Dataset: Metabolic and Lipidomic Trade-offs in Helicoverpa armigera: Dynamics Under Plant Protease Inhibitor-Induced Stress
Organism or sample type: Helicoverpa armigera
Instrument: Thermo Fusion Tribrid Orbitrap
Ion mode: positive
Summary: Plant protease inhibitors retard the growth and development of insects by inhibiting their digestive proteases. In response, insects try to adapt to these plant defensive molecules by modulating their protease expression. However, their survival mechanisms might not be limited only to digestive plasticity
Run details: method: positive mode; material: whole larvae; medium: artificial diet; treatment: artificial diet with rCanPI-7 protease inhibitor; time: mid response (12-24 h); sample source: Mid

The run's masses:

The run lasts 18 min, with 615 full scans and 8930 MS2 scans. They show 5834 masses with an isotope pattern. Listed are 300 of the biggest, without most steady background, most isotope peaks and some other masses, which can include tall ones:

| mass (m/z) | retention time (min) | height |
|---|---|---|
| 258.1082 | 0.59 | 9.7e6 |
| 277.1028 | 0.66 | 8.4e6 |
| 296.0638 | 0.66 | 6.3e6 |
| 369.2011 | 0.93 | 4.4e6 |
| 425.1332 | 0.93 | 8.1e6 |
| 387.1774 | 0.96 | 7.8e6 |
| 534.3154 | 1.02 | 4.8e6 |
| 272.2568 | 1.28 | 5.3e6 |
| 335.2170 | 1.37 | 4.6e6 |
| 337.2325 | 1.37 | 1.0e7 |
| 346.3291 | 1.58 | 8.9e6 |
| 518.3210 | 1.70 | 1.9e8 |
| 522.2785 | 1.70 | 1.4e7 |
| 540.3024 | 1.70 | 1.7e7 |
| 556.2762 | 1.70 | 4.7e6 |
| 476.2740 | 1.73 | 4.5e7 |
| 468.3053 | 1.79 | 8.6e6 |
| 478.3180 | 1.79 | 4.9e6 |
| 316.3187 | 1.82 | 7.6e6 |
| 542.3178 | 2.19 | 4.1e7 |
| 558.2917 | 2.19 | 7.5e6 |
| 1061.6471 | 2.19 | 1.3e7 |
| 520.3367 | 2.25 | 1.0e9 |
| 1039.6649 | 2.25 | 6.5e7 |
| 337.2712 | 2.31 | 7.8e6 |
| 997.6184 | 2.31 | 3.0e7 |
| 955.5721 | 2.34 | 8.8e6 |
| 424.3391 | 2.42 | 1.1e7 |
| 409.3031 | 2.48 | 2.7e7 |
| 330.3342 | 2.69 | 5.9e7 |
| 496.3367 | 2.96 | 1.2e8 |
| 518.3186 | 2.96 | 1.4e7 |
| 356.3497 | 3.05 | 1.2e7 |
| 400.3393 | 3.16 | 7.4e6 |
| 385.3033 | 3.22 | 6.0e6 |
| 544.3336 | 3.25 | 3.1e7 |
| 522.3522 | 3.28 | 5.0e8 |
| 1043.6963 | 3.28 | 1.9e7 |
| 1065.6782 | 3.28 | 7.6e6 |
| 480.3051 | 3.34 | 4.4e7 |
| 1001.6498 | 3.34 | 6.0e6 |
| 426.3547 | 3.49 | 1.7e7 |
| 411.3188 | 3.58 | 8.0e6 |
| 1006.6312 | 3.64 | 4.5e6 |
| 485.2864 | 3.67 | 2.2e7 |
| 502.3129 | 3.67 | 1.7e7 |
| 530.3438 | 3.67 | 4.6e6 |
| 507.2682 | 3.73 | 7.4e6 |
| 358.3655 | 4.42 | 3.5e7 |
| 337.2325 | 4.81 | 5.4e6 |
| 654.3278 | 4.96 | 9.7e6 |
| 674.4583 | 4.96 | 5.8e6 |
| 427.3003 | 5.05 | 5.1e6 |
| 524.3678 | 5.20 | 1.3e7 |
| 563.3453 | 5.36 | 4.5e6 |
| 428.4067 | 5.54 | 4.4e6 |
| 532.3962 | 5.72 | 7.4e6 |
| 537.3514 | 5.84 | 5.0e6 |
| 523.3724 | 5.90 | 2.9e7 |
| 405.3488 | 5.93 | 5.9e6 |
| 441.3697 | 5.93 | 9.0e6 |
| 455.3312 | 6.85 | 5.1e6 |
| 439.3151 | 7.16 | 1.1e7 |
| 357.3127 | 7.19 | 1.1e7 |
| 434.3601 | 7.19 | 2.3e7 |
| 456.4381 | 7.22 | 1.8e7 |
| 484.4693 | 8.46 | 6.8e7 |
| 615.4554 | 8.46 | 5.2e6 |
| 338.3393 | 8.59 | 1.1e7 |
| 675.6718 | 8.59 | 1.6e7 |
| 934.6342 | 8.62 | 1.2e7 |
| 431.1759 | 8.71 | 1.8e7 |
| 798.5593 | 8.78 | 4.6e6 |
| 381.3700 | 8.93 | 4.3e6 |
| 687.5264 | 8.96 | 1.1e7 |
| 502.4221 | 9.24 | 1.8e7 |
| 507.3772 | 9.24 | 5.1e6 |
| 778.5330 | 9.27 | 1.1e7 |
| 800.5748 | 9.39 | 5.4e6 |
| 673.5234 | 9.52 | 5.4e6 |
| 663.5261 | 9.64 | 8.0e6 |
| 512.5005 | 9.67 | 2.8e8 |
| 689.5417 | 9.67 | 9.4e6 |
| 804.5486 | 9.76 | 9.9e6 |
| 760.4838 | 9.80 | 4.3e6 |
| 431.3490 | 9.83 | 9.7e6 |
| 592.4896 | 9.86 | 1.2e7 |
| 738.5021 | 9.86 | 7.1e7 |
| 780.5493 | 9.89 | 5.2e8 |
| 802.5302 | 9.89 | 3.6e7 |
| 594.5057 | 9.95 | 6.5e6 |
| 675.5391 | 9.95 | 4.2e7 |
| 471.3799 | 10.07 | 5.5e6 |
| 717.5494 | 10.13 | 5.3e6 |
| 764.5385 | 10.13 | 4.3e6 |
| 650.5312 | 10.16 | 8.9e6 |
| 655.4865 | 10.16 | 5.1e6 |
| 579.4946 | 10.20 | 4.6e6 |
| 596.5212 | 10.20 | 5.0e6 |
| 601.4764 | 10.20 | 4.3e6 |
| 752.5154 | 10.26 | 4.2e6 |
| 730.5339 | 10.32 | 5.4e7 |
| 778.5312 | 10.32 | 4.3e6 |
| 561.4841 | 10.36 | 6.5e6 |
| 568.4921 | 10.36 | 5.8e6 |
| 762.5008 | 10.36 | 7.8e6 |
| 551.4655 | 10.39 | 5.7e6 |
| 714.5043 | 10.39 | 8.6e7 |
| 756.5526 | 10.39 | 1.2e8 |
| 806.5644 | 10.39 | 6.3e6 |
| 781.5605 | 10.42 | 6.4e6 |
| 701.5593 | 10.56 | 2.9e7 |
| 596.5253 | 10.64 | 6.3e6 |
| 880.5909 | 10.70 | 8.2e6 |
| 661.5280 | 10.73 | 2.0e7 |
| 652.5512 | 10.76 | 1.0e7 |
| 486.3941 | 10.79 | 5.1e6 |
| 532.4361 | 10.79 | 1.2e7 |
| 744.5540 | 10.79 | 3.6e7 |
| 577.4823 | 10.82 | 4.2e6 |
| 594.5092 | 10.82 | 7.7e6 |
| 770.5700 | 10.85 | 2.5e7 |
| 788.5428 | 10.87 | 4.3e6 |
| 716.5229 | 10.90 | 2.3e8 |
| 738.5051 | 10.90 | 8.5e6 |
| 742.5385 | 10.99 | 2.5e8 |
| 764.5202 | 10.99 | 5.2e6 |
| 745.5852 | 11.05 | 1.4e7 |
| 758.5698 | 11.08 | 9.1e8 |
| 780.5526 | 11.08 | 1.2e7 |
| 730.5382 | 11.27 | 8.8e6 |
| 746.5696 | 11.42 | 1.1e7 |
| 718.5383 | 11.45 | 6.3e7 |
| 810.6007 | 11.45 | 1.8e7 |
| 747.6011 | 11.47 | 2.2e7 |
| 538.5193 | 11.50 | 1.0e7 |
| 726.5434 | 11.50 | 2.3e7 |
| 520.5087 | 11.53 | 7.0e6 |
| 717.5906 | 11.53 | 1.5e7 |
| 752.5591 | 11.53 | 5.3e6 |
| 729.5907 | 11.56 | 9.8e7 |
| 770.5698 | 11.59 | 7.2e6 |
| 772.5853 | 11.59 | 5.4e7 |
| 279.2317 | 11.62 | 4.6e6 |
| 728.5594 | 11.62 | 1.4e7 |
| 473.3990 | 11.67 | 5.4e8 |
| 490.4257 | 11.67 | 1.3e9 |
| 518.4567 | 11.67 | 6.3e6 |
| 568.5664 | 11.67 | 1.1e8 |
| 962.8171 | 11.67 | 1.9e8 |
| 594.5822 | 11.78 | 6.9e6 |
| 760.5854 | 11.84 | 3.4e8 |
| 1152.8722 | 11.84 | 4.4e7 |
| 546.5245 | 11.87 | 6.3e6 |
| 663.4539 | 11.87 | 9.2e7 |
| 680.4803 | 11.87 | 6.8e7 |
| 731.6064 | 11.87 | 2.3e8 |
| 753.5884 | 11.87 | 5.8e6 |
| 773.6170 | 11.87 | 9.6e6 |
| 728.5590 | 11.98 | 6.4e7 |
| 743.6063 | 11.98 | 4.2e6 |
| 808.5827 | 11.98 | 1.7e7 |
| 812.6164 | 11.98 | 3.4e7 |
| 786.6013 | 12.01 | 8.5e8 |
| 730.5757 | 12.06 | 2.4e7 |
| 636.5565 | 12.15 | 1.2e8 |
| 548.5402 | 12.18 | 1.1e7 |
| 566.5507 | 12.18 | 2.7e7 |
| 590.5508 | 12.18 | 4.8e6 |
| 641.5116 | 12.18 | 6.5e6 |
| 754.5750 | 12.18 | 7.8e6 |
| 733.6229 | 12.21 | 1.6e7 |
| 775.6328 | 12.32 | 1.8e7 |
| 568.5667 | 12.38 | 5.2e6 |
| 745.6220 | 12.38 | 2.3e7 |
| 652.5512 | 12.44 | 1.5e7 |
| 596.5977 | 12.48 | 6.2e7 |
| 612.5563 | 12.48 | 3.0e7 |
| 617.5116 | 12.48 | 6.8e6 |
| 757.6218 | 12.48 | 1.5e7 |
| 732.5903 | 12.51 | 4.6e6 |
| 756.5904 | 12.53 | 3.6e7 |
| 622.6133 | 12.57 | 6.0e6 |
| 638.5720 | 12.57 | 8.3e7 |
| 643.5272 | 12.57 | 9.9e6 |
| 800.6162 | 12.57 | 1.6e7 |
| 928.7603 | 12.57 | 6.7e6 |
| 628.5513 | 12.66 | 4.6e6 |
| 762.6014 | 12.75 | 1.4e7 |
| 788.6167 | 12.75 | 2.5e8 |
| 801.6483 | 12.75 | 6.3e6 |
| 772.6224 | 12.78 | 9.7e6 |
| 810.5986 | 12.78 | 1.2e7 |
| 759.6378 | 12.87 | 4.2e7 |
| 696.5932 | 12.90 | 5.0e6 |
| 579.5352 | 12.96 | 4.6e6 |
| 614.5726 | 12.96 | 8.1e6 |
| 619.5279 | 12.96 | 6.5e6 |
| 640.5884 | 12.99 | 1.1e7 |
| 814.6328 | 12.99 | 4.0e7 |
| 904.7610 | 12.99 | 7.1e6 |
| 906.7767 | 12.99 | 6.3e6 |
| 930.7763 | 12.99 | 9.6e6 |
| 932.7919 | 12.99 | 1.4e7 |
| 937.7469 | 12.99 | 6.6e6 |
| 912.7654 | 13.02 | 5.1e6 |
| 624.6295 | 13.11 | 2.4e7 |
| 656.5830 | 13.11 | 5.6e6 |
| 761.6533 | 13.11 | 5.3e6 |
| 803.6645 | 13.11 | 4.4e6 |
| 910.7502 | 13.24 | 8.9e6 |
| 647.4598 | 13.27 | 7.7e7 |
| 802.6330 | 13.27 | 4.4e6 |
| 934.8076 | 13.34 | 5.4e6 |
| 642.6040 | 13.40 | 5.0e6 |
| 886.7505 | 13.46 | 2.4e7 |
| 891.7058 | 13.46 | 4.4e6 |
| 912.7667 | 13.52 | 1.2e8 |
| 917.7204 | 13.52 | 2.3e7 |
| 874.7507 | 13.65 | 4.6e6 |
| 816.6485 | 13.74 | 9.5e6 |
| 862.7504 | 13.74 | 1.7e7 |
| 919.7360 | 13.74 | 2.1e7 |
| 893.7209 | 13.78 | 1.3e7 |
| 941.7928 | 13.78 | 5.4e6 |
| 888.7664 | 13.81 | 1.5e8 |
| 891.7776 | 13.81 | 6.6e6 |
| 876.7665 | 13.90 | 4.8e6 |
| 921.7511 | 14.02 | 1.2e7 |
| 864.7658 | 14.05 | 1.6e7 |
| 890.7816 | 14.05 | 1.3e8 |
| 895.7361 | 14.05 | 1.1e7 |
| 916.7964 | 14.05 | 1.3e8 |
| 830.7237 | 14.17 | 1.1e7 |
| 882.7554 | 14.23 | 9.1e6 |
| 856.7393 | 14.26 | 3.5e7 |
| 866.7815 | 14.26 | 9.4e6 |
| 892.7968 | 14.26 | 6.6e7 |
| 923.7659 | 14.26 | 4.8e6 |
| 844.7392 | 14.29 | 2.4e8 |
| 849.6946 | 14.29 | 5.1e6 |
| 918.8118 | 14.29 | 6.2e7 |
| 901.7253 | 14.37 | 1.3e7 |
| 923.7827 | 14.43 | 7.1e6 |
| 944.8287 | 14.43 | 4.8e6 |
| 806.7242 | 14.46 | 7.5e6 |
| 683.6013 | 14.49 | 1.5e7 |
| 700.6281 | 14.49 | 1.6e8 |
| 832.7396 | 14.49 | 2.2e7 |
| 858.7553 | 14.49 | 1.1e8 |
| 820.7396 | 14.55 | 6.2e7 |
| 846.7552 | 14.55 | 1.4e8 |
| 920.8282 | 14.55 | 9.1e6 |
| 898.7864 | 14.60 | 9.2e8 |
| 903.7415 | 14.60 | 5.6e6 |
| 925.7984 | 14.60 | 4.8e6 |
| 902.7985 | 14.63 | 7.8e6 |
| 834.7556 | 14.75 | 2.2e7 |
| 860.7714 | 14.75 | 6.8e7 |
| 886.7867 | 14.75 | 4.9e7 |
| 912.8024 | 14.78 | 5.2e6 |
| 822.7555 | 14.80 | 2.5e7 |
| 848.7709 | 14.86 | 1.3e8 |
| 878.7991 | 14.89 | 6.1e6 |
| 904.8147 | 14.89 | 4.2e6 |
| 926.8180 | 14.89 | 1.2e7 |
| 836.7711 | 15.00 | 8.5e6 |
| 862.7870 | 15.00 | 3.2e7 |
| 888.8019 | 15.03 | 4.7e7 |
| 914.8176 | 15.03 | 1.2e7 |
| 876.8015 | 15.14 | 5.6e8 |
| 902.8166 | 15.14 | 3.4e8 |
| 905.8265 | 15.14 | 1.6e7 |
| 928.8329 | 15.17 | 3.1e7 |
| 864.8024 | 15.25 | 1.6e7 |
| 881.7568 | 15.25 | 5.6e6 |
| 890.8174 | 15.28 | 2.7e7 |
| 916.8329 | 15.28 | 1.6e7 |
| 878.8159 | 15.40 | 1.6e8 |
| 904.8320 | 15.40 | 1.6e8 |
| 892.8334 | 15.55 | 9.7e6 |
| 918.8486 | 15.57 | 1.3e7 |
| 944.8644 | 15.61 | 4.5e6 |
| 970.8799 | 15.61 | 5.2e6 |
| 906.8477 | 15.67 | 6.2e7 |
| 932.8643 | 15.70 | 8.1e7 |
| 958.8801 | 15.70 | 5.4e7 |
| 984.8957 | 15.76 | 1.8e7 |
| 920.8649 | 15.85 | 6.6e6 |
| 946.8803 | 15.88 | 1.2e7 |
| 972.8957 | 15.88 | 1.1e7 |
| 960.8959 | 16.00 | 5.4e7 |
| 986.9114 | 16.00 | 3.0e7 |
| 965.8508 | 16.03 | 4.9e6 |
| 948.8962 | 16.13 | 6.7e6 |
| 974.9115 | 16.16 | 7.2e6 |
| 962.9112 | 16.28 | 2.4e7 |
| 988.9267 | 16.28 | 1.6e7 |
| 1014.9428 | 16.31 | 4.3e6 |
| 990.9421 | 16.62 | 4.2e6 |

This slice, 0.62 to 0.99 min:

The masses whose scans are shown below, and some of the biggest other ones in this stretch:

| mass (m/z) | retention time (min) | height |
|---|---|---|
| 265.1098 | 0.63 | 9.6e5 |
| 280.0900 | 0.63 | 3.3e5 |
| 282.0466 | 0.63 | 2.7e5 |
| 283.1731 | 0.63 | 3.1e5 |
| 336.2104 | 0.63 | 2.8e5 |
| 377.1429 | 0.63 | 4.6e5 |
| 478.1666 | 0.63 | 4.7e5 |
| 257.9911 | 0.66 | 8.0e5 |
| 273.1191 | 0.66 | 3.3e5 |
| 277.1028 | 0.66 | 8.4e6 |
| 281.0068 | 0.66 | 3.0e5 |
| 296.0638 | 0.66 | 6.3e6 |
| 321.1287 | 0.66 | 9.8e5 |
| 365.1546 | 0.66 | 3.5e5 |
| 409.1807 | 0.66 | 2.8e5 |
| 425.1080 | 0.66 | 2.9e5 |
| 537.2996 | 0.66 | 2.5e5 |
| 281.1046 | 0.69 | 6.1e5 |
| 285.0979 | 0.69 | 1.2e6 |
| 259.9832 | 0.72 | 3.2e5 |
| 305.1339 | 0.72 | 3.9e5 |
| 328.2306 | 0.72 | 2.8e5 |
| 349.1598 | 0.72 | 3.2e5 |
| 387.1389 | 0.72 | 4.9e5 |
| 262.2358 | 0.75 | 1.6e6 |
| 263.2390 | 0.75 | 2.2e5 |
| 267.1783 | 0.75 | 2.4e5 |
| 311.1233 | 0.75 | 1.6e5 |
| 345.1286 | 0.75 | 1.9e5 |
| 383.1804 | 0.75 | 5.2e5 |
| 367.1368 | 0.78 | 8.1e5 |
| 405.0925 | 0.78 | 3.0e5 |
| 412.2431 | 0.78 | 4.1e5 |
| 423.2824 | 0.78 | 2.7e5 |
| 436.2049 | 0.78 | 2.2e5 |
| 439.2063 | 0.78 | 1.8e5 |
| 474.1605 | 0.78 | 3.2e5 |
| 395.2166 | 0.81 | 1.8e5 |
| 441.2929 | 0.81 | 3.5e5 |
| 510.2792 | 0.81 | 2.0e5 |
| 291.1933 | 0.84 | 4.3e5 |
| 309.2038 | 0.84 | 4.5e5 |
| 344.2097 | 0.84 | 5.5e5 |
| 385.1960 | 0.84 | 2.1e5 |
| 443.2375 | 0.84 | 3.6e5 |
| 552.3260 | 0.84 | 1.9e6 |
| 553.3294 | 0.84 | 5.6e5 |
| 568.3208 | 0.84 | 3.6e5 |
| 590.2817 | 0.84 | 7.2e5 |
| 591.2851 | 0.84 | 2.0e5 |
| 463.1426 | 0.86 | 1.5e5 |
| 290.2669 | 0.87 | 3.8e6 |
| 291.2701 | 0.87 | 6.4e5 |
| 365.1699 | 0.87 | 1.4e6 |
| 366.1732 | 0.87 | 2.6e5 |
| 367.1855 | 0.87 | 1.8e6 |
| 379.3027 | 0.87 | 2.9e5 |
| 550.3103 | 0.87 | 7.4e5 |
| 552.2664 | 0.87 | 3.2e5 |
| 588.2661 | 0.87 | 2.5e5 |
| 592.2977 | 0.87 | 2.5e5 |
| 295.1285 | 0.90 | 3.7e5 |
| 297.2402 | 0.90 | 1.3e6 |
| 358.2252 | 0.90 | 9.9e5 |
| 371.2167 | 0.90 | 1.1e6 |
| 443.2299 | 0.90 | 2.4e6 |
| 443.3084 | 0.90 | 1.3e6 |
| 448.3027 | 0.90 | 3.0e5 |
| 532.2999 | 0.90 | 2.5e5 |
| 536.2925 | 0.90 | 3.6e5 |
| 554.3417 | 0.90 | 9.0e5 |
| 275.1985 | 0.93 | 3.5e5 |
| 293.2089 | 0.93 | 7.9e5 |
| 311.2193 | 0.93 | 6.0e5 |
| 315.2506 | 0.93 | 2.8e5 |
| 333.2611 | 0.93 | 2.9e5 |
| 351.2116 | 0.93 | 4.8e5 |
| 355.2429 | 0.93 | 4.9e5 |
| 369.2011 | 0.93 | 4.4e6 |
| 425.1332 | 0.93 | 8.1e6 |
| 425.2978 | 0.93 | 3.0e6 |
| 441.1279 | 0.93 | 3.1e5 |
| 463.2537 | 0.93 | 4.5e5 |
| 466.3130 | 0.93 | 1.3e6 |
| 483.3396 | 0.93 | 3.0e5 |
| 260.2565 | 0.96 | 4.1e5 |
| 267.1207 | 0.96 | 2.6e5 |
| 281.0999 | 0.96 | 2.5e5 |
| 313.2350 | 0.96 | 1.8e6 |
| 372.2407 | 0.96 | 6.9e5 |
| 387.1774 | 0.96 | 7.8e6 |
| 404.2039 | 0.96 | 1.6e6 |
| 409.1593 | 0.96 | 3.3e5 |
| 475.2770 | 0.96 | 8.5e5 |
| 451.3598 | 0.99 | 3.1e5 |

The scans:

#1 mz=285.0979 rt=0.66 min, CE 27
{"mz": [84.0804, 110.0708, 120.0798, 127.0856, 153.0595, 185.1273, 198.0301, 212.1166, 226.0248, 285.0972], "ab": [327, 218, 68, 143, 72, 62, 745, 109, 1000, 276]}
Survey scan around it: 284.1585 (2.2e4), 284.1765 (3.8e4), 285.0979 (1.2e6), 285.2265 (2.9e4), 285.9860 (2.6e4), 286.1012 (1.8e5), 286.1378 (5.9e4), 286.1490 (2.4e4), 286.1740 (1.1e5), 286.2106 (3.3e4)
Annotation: Ranked ion formulas (unconfirmed): C14H13N4O3+, score 0.40. Precursor loses C3H9N to 226.0248. Fragments with one fitting formula: 84.0804 C5H10N+.

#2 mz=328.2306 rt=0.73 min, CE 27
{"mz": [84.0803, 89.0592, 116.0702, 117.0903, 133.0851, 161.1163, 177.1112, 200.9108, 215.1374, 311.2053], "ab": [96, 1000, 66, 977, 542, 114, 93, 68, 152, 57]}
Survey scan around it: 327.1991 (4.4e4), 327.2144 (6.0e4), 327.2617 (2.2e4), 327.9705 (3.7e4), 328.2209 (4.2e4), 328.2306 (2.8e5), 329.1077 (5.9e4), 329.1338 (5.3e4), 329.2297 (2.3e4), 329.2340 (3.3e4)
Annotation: Fragments with one fitting formula: 116.0702 C5H10NO2+, 89.0592 C4H9O2+, 84.0803 C5H10N+.

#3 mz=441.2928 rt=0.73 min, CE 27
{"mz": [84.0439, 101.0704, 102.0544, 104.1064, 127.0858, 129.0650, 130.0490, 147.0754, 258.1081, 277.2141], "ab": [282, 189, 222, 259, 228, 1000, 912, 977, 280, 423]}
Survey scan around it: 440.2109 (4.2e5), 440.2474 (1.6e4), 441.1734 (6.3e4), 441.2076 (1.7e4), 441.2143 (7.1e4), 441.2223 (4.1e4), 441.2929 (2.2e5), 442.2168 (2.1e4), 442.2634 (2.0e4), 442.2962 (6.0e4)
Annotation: Fragments with one fitting formula: 130.0490 C5H8NO3+, 104.1064 C5H14NO+, 102.0544 C4H8NO2+, 101.0704 C4H9N2O+, 84.0439 C4H6NO+.

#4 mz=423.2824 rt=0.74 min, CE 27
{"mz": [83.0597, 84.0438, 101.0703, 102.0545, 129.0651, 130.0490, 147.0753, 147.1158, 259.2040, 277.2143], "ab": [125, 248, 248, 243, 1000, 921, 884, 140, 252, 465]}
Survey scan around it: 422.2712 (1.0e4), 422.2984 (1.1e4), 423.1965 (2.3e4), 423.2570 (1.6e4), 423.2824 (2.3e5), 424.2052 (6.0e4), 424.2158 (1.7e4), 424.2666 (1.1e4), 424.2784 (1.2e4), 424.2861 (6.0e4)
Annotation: C23H39N2O5+; most likely C23H38N2O5 as [M+H]+. No structure assigned. Estimated probability 0.83.
Peak formulas, by exact mass: 83.0597 = C4H7N2+; 84.0438 = C4H6NO+; 101.0703 = C4H9N2O+; 102.0545 = C4H8NO2+; 129.0651 = C5H9N2O2+; 130.0490 = C5H8NO3+; 147.0753 = C5H11N2O3+; 147.1158 = C11H15+; 259.2040 = C18H27O+; 277.2143 = C18H29O2+

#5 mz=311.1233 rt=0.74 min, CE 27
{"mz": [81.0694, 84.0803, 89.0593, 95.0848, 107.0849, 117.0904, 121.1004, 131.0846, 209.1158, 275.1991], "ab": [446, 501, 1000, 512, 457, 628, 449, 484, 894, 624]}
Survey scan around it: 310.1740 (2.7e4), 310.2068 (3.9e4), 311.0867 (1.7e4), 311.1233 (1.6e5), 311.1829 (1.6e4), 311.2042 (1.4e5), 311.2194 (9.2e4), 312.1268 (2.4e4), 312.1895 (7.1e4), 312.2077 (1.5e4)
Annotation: Tentative composition C14H19N2O6+. This spectrum alone may not be enough to confirm it. Estimated probability 0.61. The spectrum may be mixed.
Peak formulas, by exact mass: 81.0694 = C6H9+; 84.0803 = C5H10N+; 89.0593 = C4H9O2+; 95.0848 = C7H11+; 107.0849 = C8H11+; 117.0904 = C6H13O2+; 121.1004 = C9H13+; 131.0846 = C10H11+; 209.1158 = C12H17O3+

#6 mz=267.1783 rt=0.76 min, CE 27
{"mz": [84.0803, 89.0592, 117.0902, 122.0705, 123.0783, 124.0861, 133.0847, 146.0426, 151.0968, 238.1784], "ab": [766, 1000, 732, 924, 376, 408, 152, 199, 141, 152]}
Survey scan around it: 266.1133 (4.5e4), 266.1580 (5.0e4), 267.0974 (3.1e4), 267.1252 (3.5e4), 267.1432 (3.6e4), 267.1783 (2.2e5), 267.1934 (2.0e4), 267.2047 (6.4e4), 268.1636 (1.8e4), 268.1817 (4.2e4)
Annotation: Fragments with one fitting formula: 89.0592 C4H9O2+, 84.0803 C5H10N+. The spectrum may be mixed.

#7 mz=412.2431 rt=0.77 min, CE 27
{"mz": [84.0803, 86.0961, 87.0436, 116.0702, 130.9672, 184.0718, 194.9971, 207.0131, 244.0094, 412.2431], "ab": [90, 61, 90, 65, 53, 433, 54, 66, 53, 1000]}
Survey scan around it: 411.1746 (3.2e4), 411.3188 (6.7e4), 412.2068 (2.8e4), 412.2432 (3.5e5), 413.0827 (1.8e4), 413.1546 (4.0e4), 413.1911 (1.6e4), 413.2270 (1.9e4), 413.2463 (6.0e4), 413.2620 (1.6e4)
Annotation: The ion is C18H39NO7P+. This scan alone may not settle the call. Estimated probability 0.95.
Peak formulas, by exact mass: 84.0803 = C5H10N+; 86.0961 = C5H12N+; 87.0436 = C4H7O2+; 116.0702 = C5H10NO2+; 184.0718 = C5H15NO4P+; 412.2431 = precursor

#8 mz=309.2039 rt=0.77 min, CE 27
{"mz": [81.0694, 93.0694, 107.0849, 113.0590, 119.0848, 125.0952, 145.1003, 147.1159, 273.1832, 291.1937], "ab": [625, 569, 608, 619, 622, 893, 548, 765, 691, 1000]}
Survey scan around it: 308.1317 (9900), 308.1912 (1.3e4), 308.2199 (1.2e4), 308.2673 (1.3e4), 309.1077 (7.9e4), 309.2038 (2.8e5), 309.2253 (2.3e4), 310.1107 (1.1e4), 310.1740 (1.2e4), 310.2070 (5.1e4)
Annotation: Fragments with one fitting formula: 147.1159 C11H15+, 145.1003 C11H13+, 119.0848 C9H11+, 107.0849 C8H11+, 93.0694 C7H9+, 81.0694 C6H9+.

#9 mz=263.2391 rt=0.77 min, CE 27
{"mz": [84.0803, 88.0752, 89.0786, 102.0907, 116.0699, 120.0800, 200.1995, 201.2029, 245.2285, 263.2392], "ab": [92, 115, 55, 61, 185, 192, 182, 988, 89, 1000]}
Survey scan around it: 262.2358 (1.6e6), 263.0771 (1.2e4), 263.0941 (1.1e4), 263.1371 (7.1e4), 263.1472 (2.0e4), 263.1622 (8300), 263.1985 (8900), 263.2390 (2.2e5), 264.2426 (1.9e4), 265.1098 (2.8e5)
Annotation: Tentative composition C14H32NO3+. The selected precursor is its M+1 isotope peak.

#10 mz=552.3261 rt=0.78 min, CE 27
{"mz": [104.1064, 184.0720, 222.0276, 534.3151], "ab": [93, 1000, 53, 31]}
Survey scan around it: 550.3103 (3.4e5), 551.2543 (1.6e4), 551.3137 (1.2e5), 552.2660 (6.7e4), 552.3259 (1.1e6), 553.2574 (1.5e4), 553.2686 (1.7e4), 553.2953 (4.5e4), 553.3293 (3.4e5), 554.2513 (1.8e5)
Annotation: Tentatively the lipid LPC 18:2;O2 (C26H50NO9P, [M+H]+). Estimated probability 0.89.
Peak formulas, by exact mass: 104.1064 = C5H14NO+; 184.0720 = C5H15NO4P+

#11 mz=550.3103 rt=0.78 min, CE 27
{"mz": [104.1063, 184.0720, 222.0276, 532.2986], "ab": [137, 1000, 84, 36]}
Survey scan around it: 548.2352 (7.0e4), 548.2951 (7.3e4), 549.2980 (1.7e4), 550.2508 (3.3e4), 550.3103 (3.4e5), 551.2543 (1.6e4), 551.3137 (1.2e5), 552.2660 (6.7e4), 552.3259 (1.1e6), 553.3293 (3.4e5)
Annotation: The ion is C26H49NO9P+. Estimated probability 0.93.
Peak formulas, by exact mass: 104.1063 = C5H14NO+; 184.0720 = C5H15NO4P+

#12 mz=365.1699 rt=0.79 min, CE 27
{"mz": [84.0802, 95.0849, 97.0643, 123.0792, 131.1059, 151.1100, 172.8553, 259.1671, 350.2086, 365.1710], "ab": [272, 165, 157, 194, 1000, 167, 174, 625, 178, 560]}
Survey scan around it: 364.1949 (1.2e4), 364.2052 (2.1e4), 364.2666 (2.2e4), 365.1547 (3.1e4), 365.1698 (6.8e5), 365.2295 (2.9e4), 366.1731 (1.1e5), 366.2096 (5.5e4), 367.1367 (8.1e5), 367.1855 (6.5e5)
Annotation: Ranked ion formulas (unconfirmed): C18H25N2O6+, score 0.38. Fragments with one fitting formula: 95.0849 C7H11+, 84.0802 C5H10N+.

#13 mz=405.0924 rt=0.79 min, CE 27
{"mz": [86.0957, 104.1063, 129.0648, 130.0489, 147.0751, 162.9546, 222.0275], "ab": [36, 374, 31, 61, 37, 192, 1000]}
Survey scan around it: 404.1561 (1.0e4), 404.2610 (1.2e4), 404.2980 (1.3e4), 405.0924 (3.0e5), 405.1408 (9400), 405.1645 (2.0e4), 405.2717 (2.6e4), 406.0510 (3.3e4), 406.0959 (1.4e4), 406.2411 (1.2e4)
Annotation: Fragments with one fitting formula: 130.0489 C5H8NO3+, 104.1063 C5H14NO+.

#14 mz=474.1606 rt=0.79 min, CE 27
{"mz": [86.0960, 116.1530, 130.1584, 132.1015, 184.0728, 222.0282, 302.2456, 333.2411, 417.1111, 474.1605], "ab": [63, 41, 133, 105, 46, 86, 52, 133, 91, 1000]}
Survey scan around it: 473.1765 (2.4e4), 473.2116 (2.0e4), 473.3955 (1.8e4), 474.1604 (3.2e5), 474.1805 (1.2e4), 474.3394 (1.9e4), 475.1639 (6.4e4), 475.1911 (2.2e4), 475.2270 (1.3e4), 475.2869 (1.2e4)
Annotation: Fragments with one fitting formula: 130.1584 C8H20N+, 86.0960 C5H12N+.

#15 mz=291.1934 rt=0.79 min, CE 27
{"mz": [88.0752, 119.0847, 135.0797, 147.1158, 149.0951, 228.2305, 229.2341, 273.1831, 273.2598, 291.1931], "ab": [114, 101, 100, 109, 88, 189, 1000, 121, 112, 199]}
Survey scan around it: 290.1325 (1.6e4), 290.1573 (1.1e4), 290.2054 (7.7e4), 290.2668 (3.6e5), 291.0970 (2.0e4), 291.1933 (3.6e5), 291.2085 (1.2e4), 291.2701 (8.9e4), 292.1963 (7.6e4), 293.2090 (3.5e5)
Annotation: Tentative composition C18H27O3+. This scan alone may not settle the call.

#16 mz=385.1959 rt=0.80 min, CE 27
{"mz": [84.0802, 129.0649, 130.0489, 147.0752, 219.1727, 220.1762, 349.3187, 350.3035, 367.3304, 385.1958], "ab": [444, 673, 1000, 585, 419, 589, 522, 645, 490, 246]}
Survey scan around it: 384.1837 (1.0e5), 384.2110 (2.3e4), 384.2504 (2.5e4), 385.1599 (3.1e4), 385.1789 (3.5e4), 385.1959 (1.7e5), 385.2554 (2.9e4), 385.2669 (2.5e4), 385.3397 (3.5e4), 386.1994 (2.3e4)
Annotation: Fragments with one fitting formula: 130.0489 C5H8NO3+, 84.0802 C5H10N+. The spectrum may be mixed.

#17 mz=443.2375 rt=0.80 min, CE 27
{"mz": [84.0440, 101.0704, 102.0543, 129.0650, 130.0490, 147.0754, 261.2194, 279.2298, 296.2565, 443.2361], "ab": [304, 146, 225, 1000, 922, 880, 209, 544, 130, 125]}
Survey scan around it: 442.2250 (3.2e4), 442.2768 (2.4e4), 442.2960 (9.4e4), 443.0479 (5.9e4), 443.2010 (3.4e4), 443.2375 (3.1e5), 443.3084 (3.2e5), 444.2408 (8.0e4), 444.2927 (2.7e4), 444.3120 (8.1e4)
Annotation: Ranked ion formulas (unconfirmed): C21H35N2O8+, score 0.17. Fragments with one fitting formula: 130.0490 C5H8NO3+, 102.0543 C4H8NO2+, 101.0704 C4H9N2O+, 84.0440 C4H6NO+. The spectrum may be mixed.

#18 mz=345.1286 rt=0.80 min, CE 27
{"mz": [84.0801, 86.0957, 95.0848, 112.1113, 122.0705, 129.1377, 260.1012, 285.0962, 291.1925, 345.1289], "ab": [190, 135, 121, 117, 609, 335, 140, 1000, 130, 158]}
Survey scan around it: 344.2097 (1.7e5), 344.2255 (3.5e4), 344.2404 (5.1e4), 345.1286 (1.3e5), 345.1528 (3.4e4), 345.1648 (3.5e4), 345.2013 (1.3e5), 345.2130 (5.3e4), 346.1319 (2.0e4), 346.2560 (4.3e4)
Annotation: Fragments with one fitting formula: 129.1377 C7H17N2+, 112.1113 C7H14N+, 95.0848 C7H11+, 86.0957 C5H12N+, 84.0801 C5H10N+. The spectrum may be mixed.

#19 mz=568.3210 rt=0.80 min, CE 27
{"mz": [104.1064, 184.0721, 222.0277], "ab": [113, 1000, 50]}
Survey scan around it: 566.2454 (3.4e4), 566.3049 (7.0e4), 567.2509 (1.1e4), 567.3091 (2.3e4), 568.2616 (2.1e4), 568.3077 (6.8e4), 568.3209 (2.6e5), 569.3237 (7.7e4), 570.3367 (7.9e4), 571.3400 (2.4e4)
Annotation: Ranked ion formulas (unconfirmed): C24H52NNaO10P+, score 0.11. Fragments with one fitting formula: 104.1064 C5H14NO+.

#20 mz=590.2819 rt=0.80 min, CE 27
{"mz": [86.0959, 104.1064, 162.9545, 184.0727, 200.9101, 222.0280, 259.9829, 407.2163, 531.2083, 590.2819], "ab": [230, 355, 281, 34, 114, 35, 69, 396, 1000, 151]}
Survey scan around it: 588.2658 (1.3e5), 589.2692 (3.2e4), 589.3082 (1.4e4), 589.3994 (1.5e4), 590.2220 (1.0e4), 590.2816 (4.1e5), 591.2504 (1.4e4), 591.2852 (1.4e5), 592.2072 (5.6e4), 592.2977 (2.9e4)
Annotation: Appears at about the same time as scan 10, and the two masses fit one molecule, C26H50NO9P, as [M+H]+ there and [M+K]+ here. So this ion is probably C26H50KNO9P+.
Peak formulas, by exact mass: 86.0959 = C5H12N+; 104.1064 = C5H14NO+; 162.9545 = C2H5KO4P+; 531.2083 = C23H41KO9P+ (C3H9N lost); 590.2819 = precursor

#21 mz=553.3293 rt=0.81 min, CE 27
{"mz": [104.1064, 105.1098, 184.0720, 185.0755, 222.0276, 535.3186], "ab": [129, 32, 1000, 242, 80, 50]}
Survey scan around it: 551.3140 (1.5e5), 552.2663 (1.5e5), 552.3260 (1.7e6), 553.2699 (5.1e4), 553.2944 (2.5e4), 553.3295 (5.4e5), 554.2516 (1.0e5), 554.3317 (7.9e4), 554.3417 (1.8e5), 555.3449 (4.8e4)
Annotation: Tentatively the lipid LPC 18:2;O2 (C26H50NO9P, [M+H]+). The selected precursor is its M+1 isotope peak. Estimated probability 0.64.

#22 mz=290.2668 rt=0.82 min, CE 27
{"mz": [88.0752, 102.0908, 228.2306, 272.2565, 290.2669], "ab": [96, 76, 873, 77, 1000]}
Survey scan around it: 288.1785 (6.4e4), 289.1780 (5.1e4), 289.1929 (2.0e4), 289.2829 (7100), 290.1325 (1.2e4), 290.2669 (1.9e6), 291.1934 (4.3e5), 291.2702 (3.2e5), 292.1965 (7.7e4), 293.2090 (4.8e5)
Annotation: C16H36NO3+; most likely C16H35NO3 as [M+H]+. No structure assigned. Estimated probability 0.81.
Possible structures for C16H35NO3 [M+H]+ (probability): N,N-bis(2-hydroxyethyl)dodecan-1-amine oxide, CCCCCCCCCCCC[N+]([O-])(CCO)CCO 23%; 2-[decyl-[2-(2-hydroxyethoxy)ethyl]amino]ethanol, CCCCCCCCCCN(CCO)CCOCCO 21%; 1-[bis(2-hydroxyethyl)amino]dodecan-2-ol, CCCCCCCCCCC(O)CN(CCO)CCO 5%; other 51%
Peak formulas, by exact mass: 88.0752 = C4H10NO+; 102.0908 = C5H12NO+; 228.2306 = C14H30NO+ (C2H6O2 lost); 272.2565 = C16H34NO2+ (H2O lost); 290.2669 = precursor

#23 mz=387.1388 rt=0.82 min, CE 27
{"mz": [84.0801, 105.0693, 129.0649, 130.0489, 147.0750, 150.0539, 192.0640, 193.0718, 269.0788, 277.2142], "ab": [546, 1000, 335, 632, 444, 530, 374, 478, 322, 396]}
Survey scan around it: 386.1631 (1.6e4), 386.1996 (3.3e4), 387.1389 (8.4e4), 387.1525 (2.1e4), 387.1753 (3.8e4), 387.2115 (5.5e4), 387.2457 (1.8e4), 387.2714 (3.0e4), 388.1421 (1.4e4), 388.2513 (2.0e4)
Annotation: Ranked ion formulas (unconfirmed): C16H23N2O9+, score 0.25. Fragments with one fitting formula: 147.0750 C5H11N2O3+, 105.0693 C8H9+, 84.0801 C5H10N+. The spectrum may be mixed.

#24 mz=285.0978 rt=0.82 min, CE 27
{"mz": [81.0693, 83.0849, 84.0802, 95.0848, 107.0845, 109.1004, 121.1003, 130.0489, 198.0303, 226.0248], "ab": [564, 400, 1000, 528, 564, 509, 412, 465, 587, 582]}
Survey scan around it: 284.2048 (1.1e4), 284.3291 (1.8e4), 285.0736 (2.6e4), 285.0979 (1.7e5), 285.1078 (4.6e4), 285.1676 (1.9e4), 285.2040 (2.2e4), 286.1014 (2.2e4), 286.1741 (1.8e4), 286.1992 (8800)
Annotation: Ranked ion formulas (unconfirmed): C14H13N4O3+, score 0.30. Precursor loses C3H9N to 226.0248. Fragments with one fitting formula: 130.0489 C5H8NO3+, 121.1003 C9H13+, 109.1004 C8H13+, 95.0848 C7H11+, 84.0802 C5H10N+, 83.0849 C6H11+, 81.0693 C6H9+.

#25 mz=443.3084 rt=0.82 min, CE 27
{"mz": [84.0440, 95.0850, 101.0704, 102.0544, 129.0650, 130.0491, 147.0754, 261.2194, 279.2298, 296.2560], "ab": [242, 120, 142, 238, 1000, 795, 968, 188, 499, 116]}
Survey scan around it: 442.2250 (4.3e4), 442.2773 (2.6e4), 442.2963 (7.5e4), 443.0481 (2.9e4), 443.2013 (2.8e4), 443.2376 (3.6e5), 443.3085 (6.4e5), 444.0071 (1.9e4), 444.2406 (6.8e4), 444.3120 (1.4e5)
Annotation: C23H43N2O6+; most likely C23H42N2O6 as [M+H]+. No structure assigned. This scan alone may not settle the call. Estimated probability 0.85.
Peak formulas, by exact mass: 84.0440 = C4H6NO+; 95.0850 = C7H11+; 101.0704 = C4H9N2O+; 102.0544 = C4H8NO2+; 129.0650 = C5H9N2O2+; 130.0491 = C5H8NO3+; 147.0754 = C5H11N2O3+; 261.2194 = C18H29O+; 279.2298 = C18H31O2+; 296.2560 = C18H34NO2+

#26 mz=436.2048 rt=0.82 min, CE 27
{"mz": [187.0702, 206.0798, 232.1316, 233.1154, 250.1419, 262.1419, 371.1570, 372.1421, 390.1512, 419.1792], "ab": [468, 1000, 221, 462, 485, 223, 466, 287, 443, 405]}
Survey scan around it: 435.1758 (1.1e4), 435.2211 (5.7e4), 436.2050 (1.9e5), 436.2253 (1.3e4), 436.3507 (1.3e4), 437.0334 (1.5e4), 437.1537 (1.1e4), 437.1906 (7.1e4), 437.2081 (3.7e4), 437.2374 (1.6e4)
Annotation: Ranked ion formulas (unconfirmed): C21H30N3O7+, score 0.39.

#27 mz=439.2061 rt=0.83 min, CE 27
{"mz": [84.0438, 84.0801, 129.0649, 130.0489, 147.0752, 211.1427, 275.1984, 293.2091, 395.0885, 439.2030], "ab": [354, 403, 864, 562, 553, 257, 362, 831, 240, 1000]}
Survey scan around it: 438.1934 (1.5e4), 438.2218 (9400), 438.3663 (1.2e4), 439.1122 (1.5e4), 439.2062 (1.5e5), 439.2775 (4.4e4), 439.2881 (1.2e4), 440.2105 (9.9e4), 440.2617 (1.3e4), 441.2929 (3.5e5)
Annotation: Fragments with one fitting formula: 130.0489 C5H8NO3+, 84.0801 C5H10N+, 84.0438 C4H6NO+.

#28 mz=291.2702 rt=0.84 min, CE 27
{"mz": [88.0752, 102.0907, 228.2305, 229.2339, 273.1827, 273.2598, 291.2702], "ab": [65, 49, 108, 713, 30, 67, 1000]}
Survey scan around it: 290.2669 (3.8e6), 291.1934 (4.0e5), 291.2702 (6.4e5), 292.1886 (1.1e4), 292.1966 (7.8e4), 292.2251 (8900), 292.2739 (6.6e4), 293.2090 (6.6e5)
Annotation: Tentative composition C16H36NO3+. The selected precursor is its M+1 isotope peak.

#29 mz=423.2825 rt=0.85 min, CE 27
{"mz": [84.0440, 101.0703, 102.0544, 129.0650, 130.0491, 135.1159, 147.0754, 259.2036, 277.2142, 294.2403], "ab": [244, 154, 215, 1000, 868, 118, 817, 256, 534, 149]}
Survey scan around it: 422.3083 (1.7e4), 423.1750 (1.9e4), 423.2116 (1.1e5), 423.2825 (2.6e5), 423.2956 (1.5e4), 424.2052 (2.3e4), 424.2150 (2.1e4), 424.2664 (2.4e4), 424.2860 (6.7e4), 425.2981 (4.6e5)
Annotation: C23H39N2O5+; most likely C23H38N2O5 as [M+H]+. No structure assigned. This scan alone may not settle the call. Estimated probability 0.90.
Peak formulas, by exact mass: 84.0440 = C4H6NO+; 101.0703 = C4H9N2O+; 102.0544 = C4H8NO2+; 129.0650 = C5H9N2O2+; 130.0491 = C5H8NO3+; 135.1159 = C10H15+; 147.0754 = C5H11N2O3+; 259.2036 = C18H27O+; 277.2142 = C18H29O2+; 294.2403 = C18H32NO2+

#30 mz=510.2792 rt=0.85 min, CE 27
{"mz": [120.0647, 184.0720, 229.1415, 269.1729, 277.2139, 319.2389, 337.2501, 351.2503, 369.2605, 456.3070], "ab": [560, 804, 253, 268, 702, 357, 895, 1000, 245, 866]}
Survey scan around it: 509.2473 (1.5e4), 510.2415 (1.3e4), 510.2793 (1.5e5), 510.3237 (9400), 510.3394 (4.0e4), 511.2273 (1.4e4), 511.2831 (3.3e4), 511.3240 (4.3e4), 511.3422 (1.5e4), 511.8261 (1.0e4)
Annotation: Precursor loses C2H8NO4P to 369.2605. Fragments with one fitting formula: 120.0647 C4H10NO3+.

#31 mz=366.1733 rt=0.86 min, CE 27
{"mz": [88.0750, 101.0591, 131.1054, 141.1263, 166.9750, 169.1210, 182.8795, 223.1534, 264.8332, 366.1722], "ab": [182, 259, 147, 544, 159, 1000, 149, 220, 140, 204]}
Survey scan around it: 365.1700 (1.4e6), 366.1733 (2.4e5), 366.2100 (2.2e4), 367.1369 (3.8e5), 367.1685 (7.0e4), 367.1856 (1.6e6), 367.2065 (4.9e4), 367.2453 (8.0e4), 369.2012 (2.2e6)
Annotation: Ranked ion formulas (unconfirmed): C15H28NO9+, score 0.19. Fragments with one fitting formula: 88.0750 C4H10NO+.

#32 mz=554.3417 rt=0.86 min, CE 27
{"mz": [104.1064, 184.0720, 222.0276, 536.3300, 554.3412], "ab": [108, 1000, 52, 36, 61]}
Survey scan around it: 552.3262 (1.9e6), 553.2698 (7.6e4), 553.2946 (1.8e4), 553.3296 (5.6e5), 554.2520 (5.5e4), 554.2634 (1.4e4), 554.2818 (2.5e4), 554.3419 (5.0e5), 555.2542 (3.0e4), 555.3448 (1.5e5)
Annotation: C26H53NO9P+; most likely C26H52NO9P as [M+H]+. No structure assigned. Estimated probability 0.97.
Possible structures for C26H52NO9P [M+H]+ (probability): CC(=O)OC(COCCCCCCCCCCCCCCCC(=O)O)COP(=O)([O-])OCC[N+](C)(C)C 9%; other 91%
Peak formulas, by exact mass: 104.1064 = C5H14NO+; 184.0720 = C5H15NO4P+; 554.3412 = precursor

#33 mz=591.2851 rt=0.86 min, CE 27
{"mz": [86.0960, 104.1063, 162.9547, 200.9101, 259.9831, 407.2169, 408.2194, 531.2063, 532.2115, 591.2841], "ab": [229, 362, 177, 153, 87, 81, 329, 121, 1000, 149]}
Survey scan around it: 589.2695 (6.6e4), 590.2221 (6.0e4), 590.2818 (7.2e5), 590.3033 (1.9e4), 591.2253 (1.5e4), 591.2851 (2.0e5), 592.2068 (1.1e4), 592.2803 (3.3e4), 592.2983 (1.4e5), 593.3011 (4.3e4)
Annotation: Ranked ion formulas (unconfirmed): C25H49N2NaO8PS+, score 0.11. Precursor loses C3H9N to 532.2115. Fragments with one fitting formula: 104.1063 C5H14NO+, 86.0960 C5H12N+.

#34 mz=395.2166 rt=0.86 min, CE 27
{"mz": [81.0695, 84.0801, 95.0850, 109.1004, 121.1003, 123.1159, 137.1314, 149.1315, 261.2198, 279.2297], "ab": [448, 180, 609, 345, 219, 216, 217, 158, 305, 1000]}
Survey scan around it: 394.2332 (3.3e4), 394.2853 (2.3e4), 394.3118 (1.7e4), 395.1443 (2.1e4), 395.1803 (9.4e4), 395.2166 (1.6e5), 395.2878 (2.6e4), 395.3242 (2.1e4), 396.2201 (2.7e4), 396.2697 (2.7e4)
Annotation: Ranked ion formulas (unconfirmed): C20H31N2O6+, score 0.11. Fragments with one fitting formula: 149.1315 C11H17+, 123.1159 C9H15+, 121.1003 C9H13+, 109.1004 C8H13+, 95.0850 C7H11+, 84.0801 C5H10N+, 81.0695 C6H9+. The spectrum may be mixed.

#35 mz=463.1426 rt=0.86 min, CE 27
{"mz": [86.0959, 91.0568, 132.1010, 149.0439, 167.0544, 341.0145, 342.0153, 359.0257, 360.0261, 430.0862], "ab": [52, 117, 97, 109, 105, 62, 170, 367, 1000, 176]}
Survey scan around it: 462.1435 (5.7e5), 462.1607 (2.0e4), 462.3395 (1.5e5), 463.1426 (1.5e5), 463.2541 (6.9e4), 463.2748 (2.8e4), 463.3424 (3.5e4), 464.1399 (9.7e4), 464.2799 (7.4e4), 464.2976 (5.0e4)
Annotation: Reads as siloxane background ion. This scan alone may not settle the call. Estimated probability 0.92.

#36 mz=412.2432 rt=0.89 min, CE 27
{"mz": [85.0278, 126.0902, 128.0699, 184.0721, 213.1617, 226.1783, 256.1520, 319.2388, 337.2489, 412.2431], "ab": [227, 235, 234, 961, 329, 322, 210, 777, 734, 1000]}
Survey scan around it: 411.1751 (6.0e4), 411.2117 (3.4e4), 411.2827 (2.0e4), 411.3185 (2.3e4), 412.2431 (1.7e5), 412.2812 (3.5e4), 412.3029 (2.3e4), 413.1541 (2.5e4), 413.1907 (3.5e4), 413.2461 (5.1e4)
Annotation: Tentative composition C18H39NO7P+. Estimated probability 0.87. Class: Glycerophospholipids. This scan alone may not settle the call.
Peak formulas, by exact mass: 85.0278 = C4H5O2+; 126.0902 = C7H12NO+; 128.0699 = C6H10NO2+; 184.0721 = C5H15NO4P+; 213.1617 = C16H21+; 226.1783 = C13H24NO2+; 319.2388 = C17H36O3P+ (CH3NO4 lost); 337.2489 = C17H38O4P+ (CHNO3 lost); 412.2431 = precursor

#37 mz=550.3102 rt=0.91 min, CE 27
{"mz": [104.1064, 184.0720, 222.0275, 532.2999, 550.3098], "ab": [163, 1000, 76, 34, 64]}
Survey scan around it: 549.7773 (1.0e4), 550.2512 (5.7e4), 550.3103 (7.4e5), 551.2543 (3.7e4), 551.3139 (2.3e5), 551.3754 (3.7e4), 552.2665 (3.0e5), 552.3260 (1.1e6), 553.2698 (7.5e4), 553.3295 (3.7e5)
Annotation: The ion is C26H49NO9P+. Estimated probability 0.93.
Peak formulas, by exact mass: 104.1064 = C5H14NO+; 184.0720 = C5H15NO4P+; 550.3098 = precursor

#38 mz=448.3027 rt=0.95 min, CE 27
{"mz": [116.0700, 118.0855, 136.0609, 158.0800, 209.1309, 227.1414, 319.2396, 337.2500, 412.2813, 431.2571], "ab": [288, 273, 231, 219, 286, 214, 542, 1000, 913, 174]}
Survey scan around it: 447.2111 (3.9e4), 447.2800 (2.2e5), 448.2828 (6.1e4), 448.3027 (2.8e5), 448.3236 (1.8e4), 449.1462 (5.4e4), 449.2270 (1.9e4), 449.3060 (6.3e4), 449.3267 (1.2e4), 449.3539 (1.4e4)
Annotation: Tentative composition C26H42NO5+. Another ion of the same compound would help confirm this. Estimated probability 0.51.
Peak formulas, by exact mass: 116.0700 = C5H10NO2+; 118.0855 = C5H12NO2+; 136.0609 = C4H10NO4+; 158.0800 = C7H12NO3+; 209.1309 = C16H17+; 227.1414 = C16H19O+; 319.2396 = C24H31+; 337.2500 = C24H33O+; 412.2813 = C26H38NO3+ (2 H2O lost)

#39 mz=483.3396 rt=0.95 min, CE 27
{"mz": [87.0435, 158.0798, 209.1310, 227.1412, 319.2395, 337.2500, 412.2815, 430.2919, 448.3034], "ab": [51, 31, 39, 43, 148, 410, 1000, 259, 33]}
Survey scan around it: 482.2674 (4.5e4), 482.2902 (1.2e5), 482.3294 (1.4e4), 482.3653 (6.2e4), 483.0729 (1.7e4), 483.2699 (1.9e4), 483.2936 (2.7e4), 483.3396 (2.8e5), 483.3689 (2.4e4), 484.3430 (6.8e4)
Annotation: [M+NH4]+ of C26H43NO6. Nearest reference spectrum glycocholic acid, CC(CCC(=O)NCC(=O)O)C1CCC2C3C(O)CC4CC(O)CCC4(C)C3CC(O)C12C; the fit is partial, so an isomer is as likely.
Peak formulas, by exact mass: 158.0798 = C7H12NO3+; 209.1310 = C16H17+; 227.1412 = C16H19O+; 319.2395 = C24H31+; 337.2500 = C24H33O+; 412.2815 = C26H38NO3+

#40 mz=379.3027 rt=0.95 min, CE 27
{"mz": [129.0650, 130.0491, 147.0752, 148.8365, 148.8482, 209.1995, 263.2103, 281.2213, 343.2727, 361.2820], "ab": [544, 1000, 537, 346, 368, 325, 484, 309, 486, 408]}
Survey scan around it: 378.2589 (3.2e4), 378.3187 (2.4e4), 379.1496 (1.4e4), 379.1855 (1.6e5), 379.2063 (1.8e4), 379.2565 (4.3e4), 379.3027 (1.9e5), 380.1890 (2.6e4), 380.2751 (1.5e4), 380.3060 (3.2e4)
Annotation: Fragments with one fitting formula: 130.0491 C5H8NO3+. The spectrum may be mixed.

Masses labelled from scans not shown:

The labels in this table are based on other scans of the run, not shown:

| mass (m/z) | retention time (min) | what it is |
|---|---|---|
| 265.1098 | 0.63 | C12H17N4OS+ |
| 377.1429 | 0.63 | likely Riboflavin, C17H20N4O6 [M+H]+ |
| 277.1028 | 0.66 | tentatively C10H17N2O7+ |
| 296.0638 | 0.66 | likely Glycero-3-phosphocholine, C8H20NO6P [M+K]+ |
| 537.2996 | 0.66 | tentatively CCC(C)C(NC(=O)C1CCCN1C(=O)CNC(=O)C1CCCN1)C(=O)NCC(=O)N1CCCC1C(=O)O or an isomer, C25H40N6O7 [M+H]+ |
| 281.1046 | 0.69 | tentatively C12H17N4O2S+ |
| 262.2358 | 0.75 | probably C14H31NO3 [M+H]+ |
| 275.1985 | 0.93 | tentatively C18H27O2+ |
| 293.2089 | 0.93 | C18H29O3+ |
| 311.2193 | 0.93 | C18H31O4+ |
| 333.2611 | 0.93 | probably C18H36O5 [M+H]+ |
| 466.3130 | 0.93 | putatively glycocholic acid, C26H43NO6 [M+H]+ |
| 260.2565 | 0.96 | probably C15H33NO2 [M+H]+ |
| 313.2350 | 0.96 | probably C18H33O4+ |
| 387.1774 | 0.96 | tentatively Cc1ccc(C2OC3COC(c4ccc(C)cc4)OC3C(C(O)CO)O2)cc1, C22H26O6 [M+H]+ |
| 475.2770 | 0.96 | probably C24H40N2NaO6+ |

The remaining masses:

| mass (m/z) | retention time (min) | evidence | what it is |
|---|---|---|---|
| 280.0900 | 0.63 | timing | probably [M+Na]+ of the molecule that gives 296.0638 (likely Glycero-3-phosphocholine) |
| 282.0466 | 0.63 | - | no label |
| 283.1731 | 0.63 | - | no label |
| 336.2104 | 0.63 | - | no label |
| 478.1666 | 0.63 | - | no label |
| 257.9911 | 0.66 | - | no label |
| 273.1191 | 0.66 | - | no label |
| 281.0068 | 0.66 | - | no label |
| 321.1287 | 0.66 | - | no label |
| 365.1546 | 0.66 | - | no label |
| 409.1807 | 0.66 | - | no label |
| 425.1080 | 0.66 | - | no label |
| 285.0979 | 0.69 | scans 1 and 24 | no label |
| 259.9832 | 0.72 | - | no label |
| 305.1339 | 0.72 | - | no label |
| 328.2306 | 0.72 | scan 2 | no label |
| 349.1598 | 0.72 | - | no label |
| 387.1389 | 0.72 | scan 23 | no label |
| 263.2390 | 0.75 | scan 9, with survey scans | probably an isotope peak of 262.2358 |
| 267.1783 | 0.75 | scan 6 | no label |
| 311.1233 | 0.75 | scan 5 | tentatively C14H19N2O6+ (the spectrum may be mixed) |
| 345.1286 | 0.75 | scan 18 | no label |
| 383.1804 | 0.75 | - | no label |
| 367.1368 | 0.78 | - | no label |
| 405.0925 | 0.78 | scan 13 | no label |
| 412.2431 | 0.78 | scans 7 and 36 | probably C18H39NO7P+ |
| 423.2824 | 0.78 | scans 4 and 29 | probably C23H38N2O5 [M+H]+ |
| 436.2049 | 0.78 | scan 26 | no label |
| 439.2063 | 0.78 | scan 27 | no label |
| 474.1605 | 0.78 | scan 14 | no label |
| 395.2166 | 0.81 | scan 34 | no label |
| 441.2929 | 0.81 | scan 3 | no label |
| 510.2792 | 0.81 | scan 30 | no label |
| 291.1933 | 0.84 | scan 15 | tentatively C18H27O3+ |
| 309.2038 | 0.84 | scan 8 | no label |
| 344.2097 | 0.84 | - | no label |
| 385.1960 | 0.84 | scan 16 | no label |
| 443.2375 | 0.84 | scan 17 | no label |
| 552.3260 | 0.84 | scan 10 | tentatively LPC 18:2;O2, C26H50NO9P [M+H]+ |
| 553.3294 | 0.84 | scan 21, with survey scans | probably an isotope peak of 552.3260 |
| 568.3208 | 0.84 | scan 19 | no label |
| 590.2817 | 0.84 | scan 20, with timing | probably [M+K]+ of the molecule that gives 552.3260 (tentatively LPC 18:2;O2) |
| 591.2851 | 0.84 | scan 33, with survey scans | probably an isotope peak of 590.2817 |
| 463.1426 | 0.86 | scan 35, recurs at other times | probably a siloxane background ion (perhaps background, or a peak's tail) |
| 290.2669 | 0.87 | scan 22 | probably C16H35NO3 [M+H]+ |
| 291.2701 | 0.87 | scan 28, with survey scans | probably an isotope peak of 290.2669 |
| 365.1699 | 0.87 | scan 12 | no label |
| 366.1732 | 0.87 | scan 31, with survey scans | probably an isotope peak of 365.1699 |
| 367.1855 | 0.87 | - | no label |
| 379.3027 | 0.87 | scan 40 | no label |
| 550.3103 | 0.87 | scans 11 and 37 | C26H49NO9P+ |
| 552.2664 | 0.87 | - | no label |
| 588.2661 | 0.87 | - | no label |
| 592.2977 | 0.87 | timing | probably [M+K]+ of the molecule that gives 554.3417 (C26H52NO9P) |
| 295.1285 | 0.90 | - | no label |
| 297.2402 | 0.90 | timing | probably [M+H-2H2O]+ of the molecule that gives 333.2611 (C18H36O5) |
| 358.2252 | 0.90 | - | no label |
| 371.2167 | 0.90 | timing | probably [M+K]+ of the molecule that gives 333.2611 (C18H36O5) |
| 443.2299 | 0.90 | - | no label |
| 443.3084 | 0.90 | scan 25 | probably C23H42N2O6 [M+H]+ |
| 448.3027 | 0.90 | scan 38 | tentatively C26H42NO5+ |
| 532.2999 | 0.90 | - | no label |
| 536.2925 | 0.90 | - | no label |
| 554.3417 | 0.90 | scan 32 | probably C26H52NO9P [M+H]+ |
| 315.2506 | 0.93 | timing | probably [M+H-H2O]+ of the molecule that gives 333.2611 (C18H36O5) |
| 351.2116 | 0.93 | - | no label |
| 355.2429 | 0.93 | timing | probably [M+Na]+ of the molecule that gives 333.2611 (C18H36O5) |
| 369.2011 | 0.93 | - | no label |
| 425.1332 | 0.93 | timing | probably [M+K]+ of the molecule that gives 387.1774 (C22H26O6) |
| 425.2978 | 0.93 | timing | probably [M+H-H2O]+ of the molecule that gives 443.3084 (C23H42N2O6) |
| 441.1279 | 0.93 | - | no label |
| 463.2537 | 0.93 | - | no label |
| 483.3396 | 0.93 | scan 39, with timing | probably [M+NH4]+ of the molecule that gives 466.3130 (putatively glycocholic acid) |
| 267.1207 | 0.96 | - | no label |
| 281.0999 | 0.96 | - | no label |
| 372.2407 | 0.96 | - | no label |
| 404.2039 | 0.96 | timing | probably [M+NH4]+ of the molecule that gives 387.1774 (C22H26O6) |
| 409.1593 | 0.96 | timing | probably [M+Na]+ of the molecule that gives 387.1774 (C22H26O6) |
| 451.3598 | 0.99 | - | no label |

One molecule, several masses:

- At 0.66 min, 2 masses probably come from one molecule, likely Glycero-3-phosphocholine (C8H20NO6P): 296.0638 [M+K]+ and 280.0900 [M+Na]+.
- At 0.84 min, 2 masses probably come from one molecule, tentatively LPC 18:2;O2 (C26H50NO9P): 552.3260 [M+H]+ and 590.2817 [M+K]+.
- At 0.90 min, 2 masses probably come from one molecule, C23H42N2O6: 443.3084 [M+H]+ and 425.2978 [M+H-H2O]+.
- At 0.90 min, 2 masses probably come from one molecule, C26H52NO9P: 554.3417 [M+H]+ and 592.2977 [M+K]+.
- At 0.93 min, 2 masses probably come from one molecule, putatively glycocholic acid (C26H43NO6): 466.3130 [M+H]+ and 483.3396 [M+NH4]+.
- At 0.93 min, 5 masses probably come from one molecule, C18H36O5: 333.2611 [M+H]+, 355.2429 [M+Na]+, 371.2167 [M+K]+, 315.2506 [M+H-H2O]+ and 297.2402 [M+H-2H2O]+.
- At 0.96 min, 4 masses probably come from one molecule, tentatively Cc1ccc(C2OC3COC(c4ccc(C)cc4)OC3C(C(O)CO)O2)cc1 (C22H26O6): 387.1774 [M+H]+, 409.1593 [M+Na]+, 404.2039 [M+NH4]+ and 425.1332 [M+K]+.